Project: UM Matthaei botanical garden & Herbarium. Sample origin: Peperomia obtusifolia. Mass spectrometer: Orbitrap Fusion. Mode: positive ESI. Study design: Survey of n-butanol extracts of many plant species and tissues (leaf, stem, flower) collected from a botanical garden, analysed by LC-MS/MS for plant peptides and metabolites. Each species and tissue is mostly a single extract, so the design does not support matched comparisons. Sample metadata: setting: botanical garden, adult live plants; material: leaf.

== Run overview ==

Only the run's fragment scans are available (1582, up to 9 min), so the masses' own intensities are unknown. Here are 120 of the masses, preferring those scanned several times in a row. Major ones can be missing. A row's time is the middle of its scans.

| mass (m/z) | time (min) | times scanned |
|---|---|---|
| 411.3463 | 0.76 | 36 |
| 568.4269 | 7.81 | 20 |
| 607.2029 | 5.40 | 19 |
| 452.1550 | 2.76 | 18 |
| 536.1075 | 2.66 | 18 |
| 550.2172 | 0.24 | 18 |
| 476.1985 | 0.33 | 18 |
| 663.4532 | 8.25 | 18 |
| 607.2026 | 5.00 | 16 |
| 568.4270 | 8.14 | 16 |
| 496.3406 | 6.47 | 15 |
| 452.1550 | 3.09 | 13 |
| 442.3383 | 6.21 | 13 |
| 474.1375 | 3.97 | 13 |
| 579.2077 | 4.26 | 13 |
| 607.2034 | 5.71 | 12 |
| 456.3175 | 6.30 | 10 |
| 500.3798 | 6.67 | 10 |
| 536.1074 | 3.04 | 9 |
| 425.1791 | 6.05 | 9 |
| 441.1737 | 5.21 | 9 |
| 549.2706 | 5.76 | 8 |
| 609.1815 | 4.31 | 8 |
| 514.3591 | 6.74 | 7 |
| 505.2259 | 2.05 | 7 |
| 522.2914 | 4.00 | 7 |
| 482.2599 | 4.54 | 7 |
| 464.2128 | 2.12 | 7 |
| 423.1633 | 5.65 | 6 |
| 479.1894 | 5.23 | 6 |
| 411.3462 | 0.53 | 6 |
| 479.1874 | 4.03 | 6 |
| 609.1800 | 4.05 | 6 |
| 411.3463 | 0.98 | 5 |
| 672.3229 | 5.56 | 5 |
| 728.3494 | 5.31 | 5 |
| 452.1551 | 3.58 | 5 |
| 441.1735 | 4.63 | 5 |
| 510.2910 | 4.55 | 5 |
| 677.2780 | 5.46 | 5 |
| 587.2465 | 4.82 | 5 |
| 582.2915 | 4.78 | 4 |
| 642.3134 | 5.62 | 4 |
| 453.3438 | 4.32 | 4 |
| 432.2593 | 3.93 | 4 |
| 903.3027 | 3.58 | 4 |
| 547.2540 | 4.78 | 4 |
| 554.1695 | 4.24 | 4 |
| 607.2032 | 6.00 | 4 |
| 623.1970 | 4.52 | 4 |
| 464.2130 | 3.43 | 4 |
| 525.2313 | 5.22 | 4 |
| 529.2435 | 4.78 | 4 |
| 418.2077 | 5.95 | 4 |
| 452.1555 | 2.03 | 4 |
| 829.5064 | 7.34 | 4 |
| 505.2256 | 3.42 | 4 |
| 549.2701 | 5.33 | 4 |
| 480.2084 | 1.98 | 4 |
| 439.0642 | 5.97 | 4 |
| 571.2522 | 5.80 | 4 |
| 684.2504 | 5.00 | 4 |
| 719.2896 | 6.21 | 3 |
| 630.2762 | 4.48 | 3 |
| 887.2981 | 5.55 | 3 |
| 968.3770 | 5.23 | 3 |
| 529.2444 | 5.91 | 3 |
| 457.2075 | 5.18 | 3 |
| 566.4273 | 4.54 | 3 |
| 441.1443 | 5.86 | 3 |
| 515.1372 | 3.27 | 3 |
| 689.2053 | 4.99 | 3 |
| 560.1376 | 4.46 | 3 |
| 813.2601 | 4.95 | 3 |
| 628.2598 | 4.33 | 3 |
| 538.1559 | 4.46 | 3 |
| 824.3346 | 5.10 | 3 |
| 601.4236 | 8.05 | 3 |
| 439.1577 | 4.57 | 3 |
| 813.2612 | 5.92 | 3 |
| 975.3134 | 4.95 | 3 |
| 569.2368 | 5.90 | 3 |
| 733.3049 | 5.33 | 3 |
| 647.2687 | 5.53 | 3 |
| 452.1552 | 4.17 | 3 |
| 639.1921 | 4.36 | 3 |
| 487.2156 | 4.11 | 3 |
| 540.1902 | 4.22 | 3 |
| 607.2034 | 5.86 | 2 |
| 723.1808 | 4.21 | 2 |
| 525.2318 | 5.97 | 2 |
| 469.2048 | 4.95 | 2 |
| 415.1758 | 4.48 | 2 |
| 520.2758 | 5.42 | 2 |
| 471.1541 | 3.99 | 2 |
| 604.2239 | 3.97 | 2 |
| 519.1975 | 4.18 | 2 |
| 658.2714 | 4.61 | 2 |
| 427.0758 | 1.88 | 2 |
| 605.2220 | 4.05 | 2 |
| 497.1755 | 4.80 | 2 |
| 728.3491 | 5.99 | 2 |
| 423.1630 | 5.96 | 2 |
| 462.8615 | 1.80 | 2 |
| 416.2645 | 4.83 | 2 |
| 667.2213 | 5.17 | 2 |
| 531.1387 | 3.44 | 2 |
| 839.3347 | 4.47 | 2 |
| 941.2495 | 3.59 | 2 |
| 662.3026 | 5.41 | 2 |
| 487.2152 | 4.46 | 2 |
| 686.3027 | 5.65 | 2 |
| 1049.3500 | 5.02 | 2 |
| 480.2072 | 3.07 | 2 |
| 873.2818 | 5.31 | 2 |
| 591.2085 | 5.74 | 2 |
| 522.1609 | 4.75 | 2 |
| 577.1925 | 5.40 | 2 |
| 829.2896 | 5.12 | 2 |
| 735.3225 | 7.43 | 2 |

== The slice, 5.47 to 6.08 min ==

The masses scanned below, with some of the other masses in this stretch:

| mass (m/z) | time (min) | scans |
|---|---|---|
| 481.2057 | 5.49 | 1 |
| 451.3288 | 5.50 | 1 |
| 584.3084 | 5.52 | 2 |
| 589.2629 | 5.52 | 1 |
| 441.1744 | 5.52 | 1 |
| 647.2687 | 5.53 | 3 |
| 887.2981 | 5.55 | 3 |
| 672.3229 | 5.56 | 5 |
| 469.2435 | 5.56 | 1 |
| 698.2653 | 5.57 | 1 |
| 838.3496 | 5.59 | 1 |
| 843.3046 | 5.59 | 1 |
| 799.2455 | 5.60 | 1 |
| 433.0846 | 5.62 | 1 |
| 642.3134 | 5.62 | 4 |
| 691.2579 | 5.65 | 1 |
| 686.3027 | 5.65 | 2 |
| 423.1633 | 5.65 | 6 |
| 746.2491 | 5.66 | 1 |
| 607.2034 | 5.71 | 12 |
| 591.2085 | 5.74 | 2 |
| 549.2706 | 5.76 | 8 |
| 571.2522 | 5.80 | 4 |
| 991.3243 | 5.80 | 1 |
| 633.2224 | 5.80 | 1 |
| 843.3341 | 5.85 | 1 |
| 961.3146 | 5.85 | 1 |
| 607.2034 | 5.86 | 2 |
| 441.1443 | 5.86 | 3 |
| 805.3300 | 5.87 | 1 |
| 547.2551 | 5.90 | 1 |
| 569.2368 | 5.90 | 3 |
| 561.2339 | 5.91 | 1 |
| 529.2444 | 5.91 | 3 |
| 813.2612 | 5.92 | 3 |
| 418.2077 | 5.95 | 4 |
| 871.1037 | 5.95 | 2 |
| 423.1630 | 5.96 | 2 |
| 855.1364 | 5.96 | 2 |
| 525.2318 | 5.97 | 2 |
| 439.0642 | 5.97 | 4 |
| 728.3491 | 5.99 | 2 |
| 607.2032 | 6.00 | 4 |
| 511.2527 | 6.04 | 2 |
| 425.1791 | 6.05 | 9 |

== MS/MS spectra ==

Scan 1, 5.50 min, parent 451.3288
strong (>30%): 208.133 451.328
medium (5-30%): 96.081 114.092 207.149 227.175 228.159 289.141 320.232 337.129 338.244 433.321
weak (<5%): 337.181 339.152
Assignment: Ion formula probably C24H43N4O4+. (p = 0.64).
Peak assignments:
  m/z 96.081 C6H10N+
  m/z 114.092 C6H12NO+
  m/z 207.149 C12H19N2O+
  m/z 208.133 C12H18NO2+
  m/z 227.175 C12H23N2O2+
  m/z 228.159 C12H22NO3+
  m/z 320.232 C18H30N3O2+ (C6H13NO2 lost)
  m/z 338.244 C18H32N3O3+ (C6H11NO lost)
  m/z 451.328 C24H43N4O4+ precursor

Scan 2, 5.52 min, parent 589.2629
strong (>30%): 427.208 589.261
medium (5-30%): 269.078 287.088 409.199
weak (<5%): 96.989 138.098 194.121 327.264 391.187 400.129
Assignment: C29H42NaO11+; most likely C29H42O11 as [M+Na]+. No structure assigned. (p = 0.90).
Peak assignments:
  m/z 96.989 C2H2NaO3+
  m/z 269.078 C14H14NaO4+
  m/z 287.088 C14H16NaO5+
  m/z 327.264 C21H36NaO+
  m/z 391.187 C23H28NaO4+ (C6H14O7 lost)
  m/z 409.199 C23H30NaO5+ (C6H12O6 lost)
  m/z 427.208 C23H32NaO6+ (C6H10O5 lost)
  m/z 589.261 C29H42NaO11+ precursor

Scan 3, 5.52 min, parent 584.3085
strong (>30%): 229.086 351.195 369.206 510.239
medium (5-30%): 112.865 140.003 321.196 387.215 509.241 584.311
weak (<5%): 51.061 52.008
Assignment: Appears at about the same time as scan 2, and together they fit one molecule, C29H42O11, as [M+Na]+ there and [M+NH4]+ here. The ion is then C29H46NO11+.

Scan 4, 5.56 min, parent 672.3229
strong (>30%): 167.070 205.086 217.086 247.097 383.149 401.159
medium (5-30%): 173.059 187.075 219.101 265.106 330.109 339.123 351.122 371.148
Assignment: C32H50NO14+; most likely C32H46O14 as [M+NH4]+. No structure assigned. (p = 0.95). Class: Lignan glycosides.
Peak assignments:
  m/z 167.070 C9H11O3+
  m/z 173.059 C11H9O2+
  m/z 187.075 C12H11O2+
  m/z 205.086 C12H13O3+
  m/z 217.086 C13H13O3+
  m/z 219.101 C13H15O3+
  m/z 247.097 C14H15O4+
  m/z 265.106 C14H17O5+
  m/z 330.109 C18H18O6+•
  m/z 339.123 C20H19O5+
  m/z 351.122 C21H19O5+

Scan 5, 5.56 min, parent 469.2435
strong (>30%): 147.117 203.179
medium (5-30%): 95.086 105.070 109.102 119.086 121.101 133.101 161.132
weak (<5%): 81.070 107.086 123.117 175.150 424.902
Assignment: Ion formula probably C24H37O9+. (p = 0.53).
Peak assignments:
  m/z 81.070 C6H9+
  m/z 95.086 C7H11+
  m/z 105.070 C8H9+
  m/z 107.086 C8H11+
  m/z 109.102 C8H13+
  m/z 119.086 C9H11+
  m/z 121.101 C9H13+
  m/z 133.101 C10H13+
  m/z 147.117 C11H15+
  m/z 161.132 C12H17+
  m/z 203.179 C15H23+

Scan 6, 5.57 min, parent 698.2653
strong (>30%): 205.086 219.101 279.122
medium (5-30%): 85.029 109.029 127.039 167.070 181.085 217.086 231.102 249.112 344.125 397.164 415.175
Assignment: C32H44NO16+; most likely C32H40O16 as [M+NH4]+. No structure assigned. (p = 1.00). Class: Lignan glycosides.
Peak assignments:
  m/z 85.029 C4H5O2+
  m/z 109.029 C6H5O2+
  m/z 127.039 C6H7O3+
  m/z 167.070 C9H11O3+
  m/z 181.085 C10H13O3+
  m/z 205.086 C12H13O3+
  m/z 217.086 C13H13O3+
  m/z 219.101 C13H15O3+
  m/z 231.102 C14H15O3+
  m/z 249.112 C14H17O4+
  m/z 279.122 C15H19O5+
  m/z 344.125 C19H20O6+•
  m/z 397.164 C23H25O6+
  m/z 415.175 C23H27O7+

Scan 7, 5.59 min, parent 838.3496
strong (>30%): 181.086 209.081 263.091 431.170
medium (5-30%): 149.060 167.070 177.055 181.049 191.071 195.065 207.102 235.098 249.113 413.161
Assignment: C40H56NO18+; most likely C40H52O18 as [M+NH4]+. No structure assigned. (p = 0.78).
Peak assignments:
  m/z 149.060 C9H9O2+
  m/z 167.070 C9H11O3+
  m/z 177.055 C10H9O3+
  m/z 181.049 C9H9O4+
  m/z 181.086 C10H13O3+
  m/z 191.071 C11H11O3+
  m/z 195.065 C10H11O4+
  m/z 207.102 C12H15O3+
  m/z 209.081 C11H13O4+
  m/z 235.098 C16H13NO+•
  m/z 249.113 C14H17O4+
  m/z 263.091 C14H15O5+
  m/z 413.161 C23H25O7+
  m/z 431.170 C23H27O8+

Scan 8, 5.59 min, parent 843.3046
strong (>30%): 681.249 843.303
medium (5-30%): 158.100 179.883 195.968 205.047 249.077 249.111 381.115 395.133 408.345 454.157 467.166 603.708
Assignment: Comes out with scan 7, and the two masses fit one molecule, C40H52O18, as [M+NH4]+ there and [M+Na]+ here. The ion is then C40H52NaO18+.
Peak assignments:
  m/z 205.047 C9H10NaO4+
  m/z 249.077 C13H13O5+
  m/z 381.115 C16H22NaO9+
  m/z 395.133 C19H23O9+
  m/z 454.157 C32H22O3+•
  m/z 467.166 C24H28NaO8+
  m/z 681.249 C34H42NaO13+ (C6H10O5 lost)
  m/z 843.303 C40H52NaO18+ precursor

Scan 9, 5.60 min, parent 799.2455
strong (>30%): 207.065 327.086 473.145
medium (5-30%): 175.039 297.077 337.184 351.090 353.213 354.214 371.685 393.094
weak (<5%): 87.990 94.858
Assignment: C39H43O18+; most likely C39H42O18 as [M+H]+. No structure assigned. (p = 0.97). Class: Flavonoids.
Peak assignments:
  m/z 175.039 C10H7O3+
  m/z 207.065 C11H11O4+
  m/z 297.077 C17H13O5+
  m/z 327.086 C18H15O6+
  m/z 337.184 C15H29O8+
  m/z 473.145 C24H25O10+
Structure candidates for C39H42O18 [M+H]+, most likely first:
  COc1cc(C=CC(=O)OCC2OC(c3c(OC)cc4oc(-c5ccc(O)cc5)cc(=O)c4c3O)C(OC3OC(C)C(O)C(O)C3O)C(O)C2O)cc(OC)c1O (in silico) 11%
  none of these 89%

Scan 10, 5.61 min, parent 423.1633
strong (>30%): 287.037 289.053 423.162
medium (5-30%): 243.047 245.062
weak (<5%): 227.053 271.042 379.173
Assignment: C19H28NaO9+; most likely C19H28O9 as [M+Na]+. No structure assigned. (p = 0.98).
Peak assignments:
  m/z 243.047 C8H12NaO7+ (C11H16O2 lost)
  m/z 245.062 C8H14NaO7+ (C11H14O2 lost)
  m/z 287.037 C9H12NaO9+ (C10H16 lost)
  m/z 289.053 C9H14NaO9+ (C10H14 lost)
  m/z 423.162 C19H28NaO9+ precursor

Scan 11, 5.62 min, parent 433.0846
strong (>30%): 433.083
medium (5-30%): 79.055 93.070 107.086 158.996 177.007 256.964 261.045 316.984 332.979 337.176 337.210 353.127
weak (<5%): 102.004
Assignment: Precursor loses SO3 to 353.127. Fragments with one fitting formula: 107.086 C8H11+, 93.070 C7H9+, 79.055 C6H7+. No confident formula. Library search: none.

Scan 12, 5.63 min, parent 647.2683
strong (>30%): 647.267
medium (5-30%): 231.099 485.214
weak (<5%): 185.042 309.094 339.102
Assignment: Ion formula probably C31H44NaO13+. (p = 0.84).
Peak assignments:
  m/z 185.042 C6H10NaO5+
  m/z 231.099 C12H16NaO3+
  m/z 309.094 C13H18NaO7+
  m/z 485.214 C25H34NaO8+ (C6H10O5 lost)
  m/z 647.267 C31H44NaO13+ precursor

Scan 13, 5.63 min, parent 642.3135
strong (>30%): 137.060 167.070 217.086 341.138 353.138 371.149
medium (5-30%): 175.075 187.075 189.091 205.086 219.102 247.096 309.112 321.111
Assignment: C31H48NO13+; most likely C31H44O13 as [M+NH4]+. No structure assigned. (p = 0.98). Class: Lignan glycosides.
Peak assignments:
  m/z 137.060 C8H9O2+
  m/z 167.070 C9H11O3+
  m/z 175.075 C11H11O2+
  m/z 187.075 C12H11O2+
  m/z 189.091 C12H13O2+
  m/z 205.086 C12H13O3+
  m/z 217.086 C13H13O3+
  m/z 219.102 C13H15O3+
  m/z 247.096 C14H15O4+
  m/z 309.112 C19H17O4+
  m/z 321.111 C20H17O4+
  m/z 341.138 C20H21O5+
  m/z 353.138 C21H21O5+

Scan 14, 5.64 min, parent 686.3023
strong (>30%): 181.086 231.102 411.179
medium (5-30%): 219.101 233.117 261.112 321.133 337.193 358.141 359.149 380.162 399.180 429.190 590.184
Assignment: C32H48NO15+; most likely C32H44O15 as [M+NH4]+. No structure assigned. This scan alone may not settle the call. (p = 0.87).
Peak assignments:
  m/z 181.086 C10H13O3+
  m/z 219.101 C13H15O3+
  m/z 231.102 C14H15O3+
  m/z 233.117 C14H17O3+
  m/z 261.112 C15H17O4+
  m/z 321.133 C17H21O6+
  m/z 337.193 C26H25+
  m/z 358.141 C20H22O6+•
  m/z 359.149 C20H23O6+
  m/z 399.180 C23H27O6+
  m/z 429.190 C24H29O7+

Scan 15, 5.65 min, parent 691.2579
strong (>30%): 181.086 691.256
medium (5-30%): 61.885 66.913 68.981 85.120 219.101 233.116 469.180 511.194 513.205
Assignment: Appears at about the same time as scan 14, and together they fit one molecule, C32H44O15, as [M+NH4]+ there and [M+Na]+ here. That would make the ion C32H44NaO15+.
Peak assignments:
  m/z 181.086 C10H13O3+
  m/z 219.101 C13H15O3+
  m/z 233.116 C12H18NaO3+
  m/z 511.194 C26H32NaO9+ (C6H12O6 lost)
  m/z 691.256 C32H44NaO15+ precursor

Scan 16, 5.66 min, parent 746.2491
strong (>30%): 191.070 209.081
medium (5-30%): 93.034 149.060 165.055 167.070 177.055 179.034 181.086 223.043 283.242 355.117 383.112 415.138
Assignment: C32H44NO19+; most likely C32H40O19 as [M+NH4]+. No structure assigned. (p = 0.84).
Peak assignments:
  m/z 93.034 C6H5O+
  m/z 149.060 C9H9O2+
  m/z 165.055 C9H9O3+
  m/z 167.070 C9H11O3+
  m/z 177.055 C10H9O3+
  m/z 179.034 C9H7O4+
  m/z 181.086 C10H13O3+
  m/z 191.070 C11H11O3+
  m/z 209.081 C11H13O4+
  m/z 283.242 C21H31+
  m/z 355.117 C20H19O6+
  m/z 383.112 C21H19O7+
  m/z 415.138 C22H23O8+

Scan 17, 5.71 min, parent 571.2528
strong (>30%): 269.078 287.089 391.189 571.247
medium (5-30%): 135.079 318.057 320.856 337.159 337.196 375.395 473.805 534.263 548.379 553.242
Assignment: Precursor loses H2O to 553.242, C6H12O6 to 391.189. Tentative formulas, best first: C25H40N4O9P+, score 0.28; C30H34F3N4O4+, score 0.17. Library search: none.

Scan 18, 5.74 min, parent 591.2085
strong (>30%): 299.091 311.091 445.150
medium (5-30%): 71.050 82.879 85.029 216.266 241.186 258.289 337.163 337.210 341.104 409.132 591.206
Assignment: C29H35O13+; most likely C29H34O13 as [M+H]+. No structure assigned. (p = 0.88).
Peak assignments:
  m/z 71.050 C4H7O+
  m/z 85.029 C4H5O2+
  m/z 299.091 C17H15O5+
  m/z 311.091 C18H15O5+
  m/z 337.163 C18H25O6+
  m/z 341.104 C19H17O6+
  m/z 409.132 C16H25O12+ (C13H10O lost)
  m/z 445.150 C23H25O9+ (C6H10O4 lost)
  m/z 591.206 C29H35O13+ precursor

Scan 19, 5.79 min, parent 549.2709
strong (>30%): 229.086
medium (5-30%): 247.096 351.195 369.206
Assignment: Composition C29H41O10+; not identified further. (p = 0.94).
Peak assignments:
  m/z 229.086 C14H13O3+
  m/z 247.096 C14H15O4+
  m/z 351.195 C23H27O3+ (C6H14O7 lost)
  m/z 369.206 C23H29O4+ (C6H12O6 lost)

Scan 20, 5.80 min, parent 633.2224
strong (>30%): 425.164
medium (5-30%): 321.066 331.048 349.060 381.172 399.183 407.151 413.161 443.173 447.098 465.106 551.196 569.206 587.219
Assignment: Precursor loses CH2O2 to 587.219, CH2O2 + H2O to 569.206. Tentative formulas, best first: C37H33N2O8+, score 0.17. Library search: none.

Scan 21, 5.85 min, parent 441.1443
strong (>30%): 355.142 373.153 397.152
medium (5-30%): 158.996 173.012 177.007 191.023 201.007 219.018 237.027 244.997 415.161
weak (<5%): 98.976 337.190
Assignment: Precursor loses C3H2O3 to 355.142. Tentative formulas, best first: C18H25N4O7S+, score 0.19. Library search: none.

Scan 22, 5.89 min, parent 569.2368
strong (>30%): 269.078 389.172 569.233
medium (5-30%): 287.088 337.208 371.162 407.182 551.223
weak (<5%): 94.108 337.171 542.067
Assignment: Ion formula probably C29H38NaO10+. (p = 0.58).
Peak assignments:
  m/z 269.078 C14H14NaO4+
  m/z 287.088 C14H16NaO5+
  m/z 371.162 C23H24NaO3+ (C6H14O7 lost)
  m/z 389.172 C23H26NaO4+ (C6H12O6 lost)
  m/z 407.182 C23H28NaO5+ (C6H10O5 lost)
  m/z 551.223 C29H36NaO9+ (H2O lost)
  m/z 569.233 C29H38NaO10+ precursor

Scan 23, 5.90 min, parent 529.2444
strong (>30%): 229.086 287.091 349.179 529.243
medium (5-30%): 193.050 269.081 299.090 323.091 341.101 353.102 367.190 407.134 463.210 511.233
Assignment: Ion formula probably C29H37O9+. This scan alone may not settle the call. (p = 0.66).
Peak assignments:
  m/z 193.050 C10H9O4+
  m/z 229.086 C14H13O3+
  m/z 269.081 C16H13O4+
  m/z 287.091 C16H15O5+
  m/z 299.090 C17H15O5+
  m/z 323.091 C19H15O5+
  m/z 341.101 C19H17O6+ (C10H20O3 lost)
  m/z 349.179 C23H25O3+ (C6H12O6 lost)
  m/z 353.102 C20H17O6+ (C9H20O3 lost)
  m/z 367.190 C23H27O4+ (C6H10O5 lost)
  m/z 407.134 C20H23O9+ (C9H14 lost)
  m/z 463.210 C28H31O6+
  m/z 511.233 C29H35O8+ (H2O lost)
  m/z 529.243 C29H37O9+ precursor

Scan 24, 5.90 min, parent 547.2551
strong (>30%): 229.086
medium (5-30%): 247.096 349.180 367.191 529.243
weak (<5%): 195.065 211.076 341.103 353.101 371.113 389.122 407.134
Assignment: Composition C29H39O10+; not identified further. (p = 0.97).
Peak assignments:
  m/z 229.086 C14H13O3+
  m/z 247.096 C14H15O4+
  m/z 349.180 C23H25O3+ (C6H14O7 lost)
  m/z 367.191 C23H27O4+ (C6H12O6 lost)
  m/z 407.134 C20H23O9+ (C9H16O lost)
  m/z 529.243 C29H37O9+ (H2O lost)

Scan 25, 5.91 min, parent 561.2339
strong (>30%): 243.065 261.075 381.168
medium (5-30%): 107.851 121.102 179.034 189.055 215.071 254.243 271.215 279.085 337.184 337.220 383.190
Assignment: Ion formula probably C29H37O11+. (p = 0.81).
Peak assignments:
  m/z 121.102 C9H13+
  m/z 179.034 C9H7O4+
  m/z 189.055 C11H9O3+
  m/z 215.071 C13H11O3+
  m/z 243.065 C14H11O4+
  m/z 261.075 C14H13O5+
  m/z 337.184 C15H29O8+
  m/z 381.168 C23H25O5+ (C6H12O6 lost)

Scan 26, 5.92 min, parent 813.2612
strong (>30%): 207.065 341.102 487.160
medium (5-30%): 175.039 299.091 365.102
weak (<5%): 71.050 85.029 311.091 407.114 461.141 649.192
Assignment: C40H45O18+; most likely C40H44O18 as [M+H]+. No structure assigned. (p = 0.99).
Peak assignments:
  m/z 85.029 C4H5O2+
  m/z 175.039 C10H7O3+
  m/z 207.065 C11H11O4+
  m/z 299.091 C17H15O5+
  m/z 341.102 C19H17O6+
  m/z 365.102 C21H17O6+
  m/z 487.160 C25H27O10+

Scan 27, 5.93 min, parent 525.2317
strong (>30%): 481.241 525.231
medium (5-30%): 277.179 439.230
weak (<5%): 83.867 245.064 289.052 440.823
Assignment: C24H38NaO11+; most likely C24H38O11 as [M+Na]+. No structure assigned. (p = 0.90).
Peak assignments:
  m/z 245.064 C8H14NaO7+
  m/z 289.052 C9H14NaO9+
  m/z 439.230 C21H36NaO8+ (C3H2O3 lost)
  m/z 481.241 C23H38NaO9+ (CO2 lost)
  m/z 525.231 C24H38NaO11+ precursor

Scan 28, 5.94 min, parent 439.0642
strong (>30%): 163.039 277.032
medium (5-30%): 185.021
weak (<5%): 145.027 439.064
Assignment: Ion formula probably C20H16NaO10+. (p = 0.53).
Peak assignments:
  m/z 163.039 C9H7O3+
  m/z 185.021 C9H6NaO3+
  m/z 277.032 C11H10NaO7+ (C9H6O3 lost)
  m/z 439.064 C20H16NaO10+ precursor

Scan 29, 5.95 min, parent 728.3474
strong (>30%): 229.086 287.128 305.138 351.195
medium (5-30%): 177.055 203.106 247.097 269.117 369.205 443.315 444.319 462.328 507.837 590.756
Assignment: Ion formula probably C35H54NO15+. (p = 0.68).
Peak assignments:
  m/z 177.055 C10H9O3+
  m/z 203.106 C13H15O2+
  m/z 229.086 C14H13O3+
  m/z 247.097 C14H15O4+
  m/z 269.117 C17H17O3+
  m/z 287.128 C17H19O4+
  m/z 305.138 C17H21O5+
  m/z 351.195 C23H27O3+
  m/z 369.205 C23H29O4+
  m/z 443.315 C28H43O4+

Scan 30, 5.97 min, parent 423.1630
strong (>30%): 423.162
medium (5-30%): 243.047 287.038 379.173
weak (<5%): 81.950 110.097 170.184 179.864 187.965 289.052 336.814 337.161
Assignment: C19H28NaO9+; most likely C19H28O9 as [M+Na]+. No structure assigned. (p = 0.93).
Peak assignments:
  m/z 243.047 C8H12NaO7+ (C11H16O2 lost)
  m/z 287.038 C9H12NaO9+ (C10H16 lost)
  m/z 289.052 C9H14NaO9+ (C10H14 lost)
  m/z 337.161 C16H26NaO6+ (C3H2O3 lost)
  m/z 379.173 C18H28NaO7+ (CO2 lost)
  m/z 423.162 C19H28NaO9+ precursor

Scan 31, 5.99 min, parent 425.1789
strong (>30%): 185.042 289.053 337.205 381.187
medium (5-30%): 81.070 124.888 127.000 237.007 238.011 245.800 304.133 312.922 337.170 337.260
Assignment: Fragments with one fitting formula: 81.070 C6H9+. No confident formula. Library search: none.

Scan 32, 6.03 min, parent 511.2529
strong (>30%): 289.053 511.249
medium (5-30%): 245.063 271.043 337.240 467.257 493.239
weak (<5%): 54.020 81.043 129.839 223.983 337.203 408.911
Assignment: C24H40NaO10+; most likely C24H40O10 as [M+Na]+. No structure assigned. (p = 0.97).
Peak assignments:
  m/z 245.063 C8H14NaO7+
  m/z 271.043 C9H12NaO8+
  m/z 289.053 C9H14NaO9+
  m/z 337.203 C19H29O5+ (C5H11NaO5 lost)
  m/z 493.239 C24H38NaO9+ (H2O lost)
  m/z 511.249 C24H40NaO10+ precursor

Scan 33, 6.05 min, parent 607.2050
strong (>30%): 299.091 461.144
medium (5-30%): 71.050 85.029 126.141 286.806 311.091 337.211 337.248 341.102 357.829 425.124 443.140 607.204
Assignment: [M+H]+ of C29H34O14; probably embinin, COc1ccc(-c2cc(=O)c3c(O)c(C4OC(CO)C(O)C(O)C4OC4OC(C)C(O)C(O)C4O)c(OC)cc3o2)cc1 or a near isomer. (p = 0.79).
Peak assignments:
  m/z 71.050 C4H7O+
  m/z 85.029 C4H5O2+
  m/z 299.091 C17H15O5+
  m/z 311.091 C18H15O5+
  m/z 341.102 C19H17O6+
  m/z 425.124 C23H21O8+ (C6H14O6 lost)
  m/z 443.140 C16H27O14+ (C13H8 lost)
  m/z 461.144 C23H25O10+ (C6H10O4 lost)
  m/z 607.204 C29H35O14+ precursor

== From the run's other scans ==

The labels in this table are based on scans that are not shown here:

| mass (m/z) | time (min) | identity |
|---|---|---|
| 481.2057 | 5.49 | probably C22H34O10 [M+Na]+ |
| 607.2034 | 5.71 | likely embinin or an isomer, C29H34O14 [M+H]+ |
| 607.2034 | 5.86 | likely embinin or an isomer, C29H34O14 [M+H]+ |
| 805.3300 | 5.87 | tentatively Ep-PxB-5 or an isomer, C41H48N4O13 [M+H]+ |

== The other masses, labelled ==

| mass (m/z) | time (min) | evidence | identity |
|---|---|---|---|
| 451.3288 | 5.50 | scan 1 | tentatively C24H43N4O4+ |
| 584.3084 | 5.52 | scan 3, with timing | probably [M+NH4]+ of the molecule that gives 589.2629 (C29H42O11) |
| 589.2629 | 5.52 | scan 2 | probably C29H42O11 [M+Na]+ |
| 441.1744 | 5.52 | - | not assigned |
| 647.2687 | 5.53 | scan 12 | tentatively C31H44NaO13+ |
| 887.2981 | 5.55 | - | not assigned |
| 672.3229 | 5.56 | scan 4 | probably C32H46O14 [M+NH4]+ |
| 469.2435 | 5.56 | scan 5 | tentatively C24H37O9+ |
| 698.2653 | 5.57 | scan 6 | probably C32H40O16 [M+NH4]+ |
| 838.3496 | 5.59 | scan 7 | probably C40H52O18 [M+NH4]+ |
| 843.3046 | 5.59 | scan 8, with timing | probably [M+Na]+ of the molecule that gives 838.3496 (C40H52O18) |
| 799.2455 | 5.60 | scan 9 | probably C39H42O18 [M+H]+ |
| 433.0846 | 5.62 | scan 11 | not assigned |
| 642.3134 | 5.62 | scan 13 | probably C31H44O13 [M+NH4]+ |
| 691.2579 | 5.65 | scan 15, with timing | probably [M+Na]+ of the molecule that gives 686.3027 (C32H44O15) |
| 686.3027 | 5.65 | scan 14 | probably C32H44O15 [M+NH4]+ |
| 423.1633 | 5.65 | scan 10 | probably C19H28O9 [M+Na]+ |
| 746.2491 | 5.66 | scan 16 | probably C32H40O19 [M+NH4]+ |
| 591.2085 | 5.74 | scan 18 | probably C29H34O13 [M+H]+ |
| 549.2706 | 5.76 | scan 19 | C29H41O10+ |
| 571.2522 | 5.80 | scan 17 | not assigned |
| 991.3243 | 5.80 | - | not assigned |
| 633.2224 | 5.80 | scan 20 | not assigned |
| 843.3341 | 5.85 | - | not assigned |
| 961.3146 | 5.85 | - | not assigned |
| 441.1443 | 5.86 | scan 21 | not assigned |
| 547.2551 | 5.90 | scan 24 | C29H39O10+ |
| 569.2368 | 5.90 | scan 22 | tentatively C29H38NaO10+ |
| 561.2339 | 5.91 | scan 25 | tentatively C29H37O11+ |
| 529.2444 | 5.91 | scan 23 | tentatively C29H37O9+ |
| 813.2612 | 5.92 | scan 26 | probably C40H44O18 [M+H]+ |
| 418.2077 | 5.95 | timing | probably [M+NH4]+ of the molecule that gives 423.1630 (C19H28O9) |
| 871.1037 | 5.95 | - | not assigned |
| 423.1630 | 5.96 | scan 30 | probably C19H28O9 [M+Na]+ |
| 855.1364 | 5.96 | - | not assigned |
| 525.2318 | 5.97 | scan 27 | probably C24H38O11 [M+Na]+ |
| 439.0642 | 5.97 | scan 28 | tentatively C20H16NaO10+ |
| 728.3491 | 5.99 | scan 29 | tentatively C35H54NO15+ |
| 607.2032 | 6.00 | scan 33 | likely embinin or an isomer, C29H34O14 [M+H]+ |
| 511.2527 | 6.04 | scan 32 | probably C24H40O10 [M+Na]+ |
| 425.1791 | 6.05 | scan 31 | not assigned |

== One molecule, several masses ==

- At 5.52 min, 2 masses probably come from one molecule, C29H42O11: 589.2629 [M+Na]+ and 584.3084 [M+NH4]+.
- At 5.59 min, 2 masses probably come from one molecule, C40H52O18: 838.3496 [M+NH4]+ and 843.3046 [M+Na]+.
- At 5.65 min, 2 masses probably come from one molecule, C32H44O15: 686.3027 [M+NH4]+ and 691.2579 [M+Na]+.
- At 5.96 min, 2 masses probably come from one molecule, C19H28O9: 423.1630 [M+Na]+ and 418.2077 [M+NH4]+.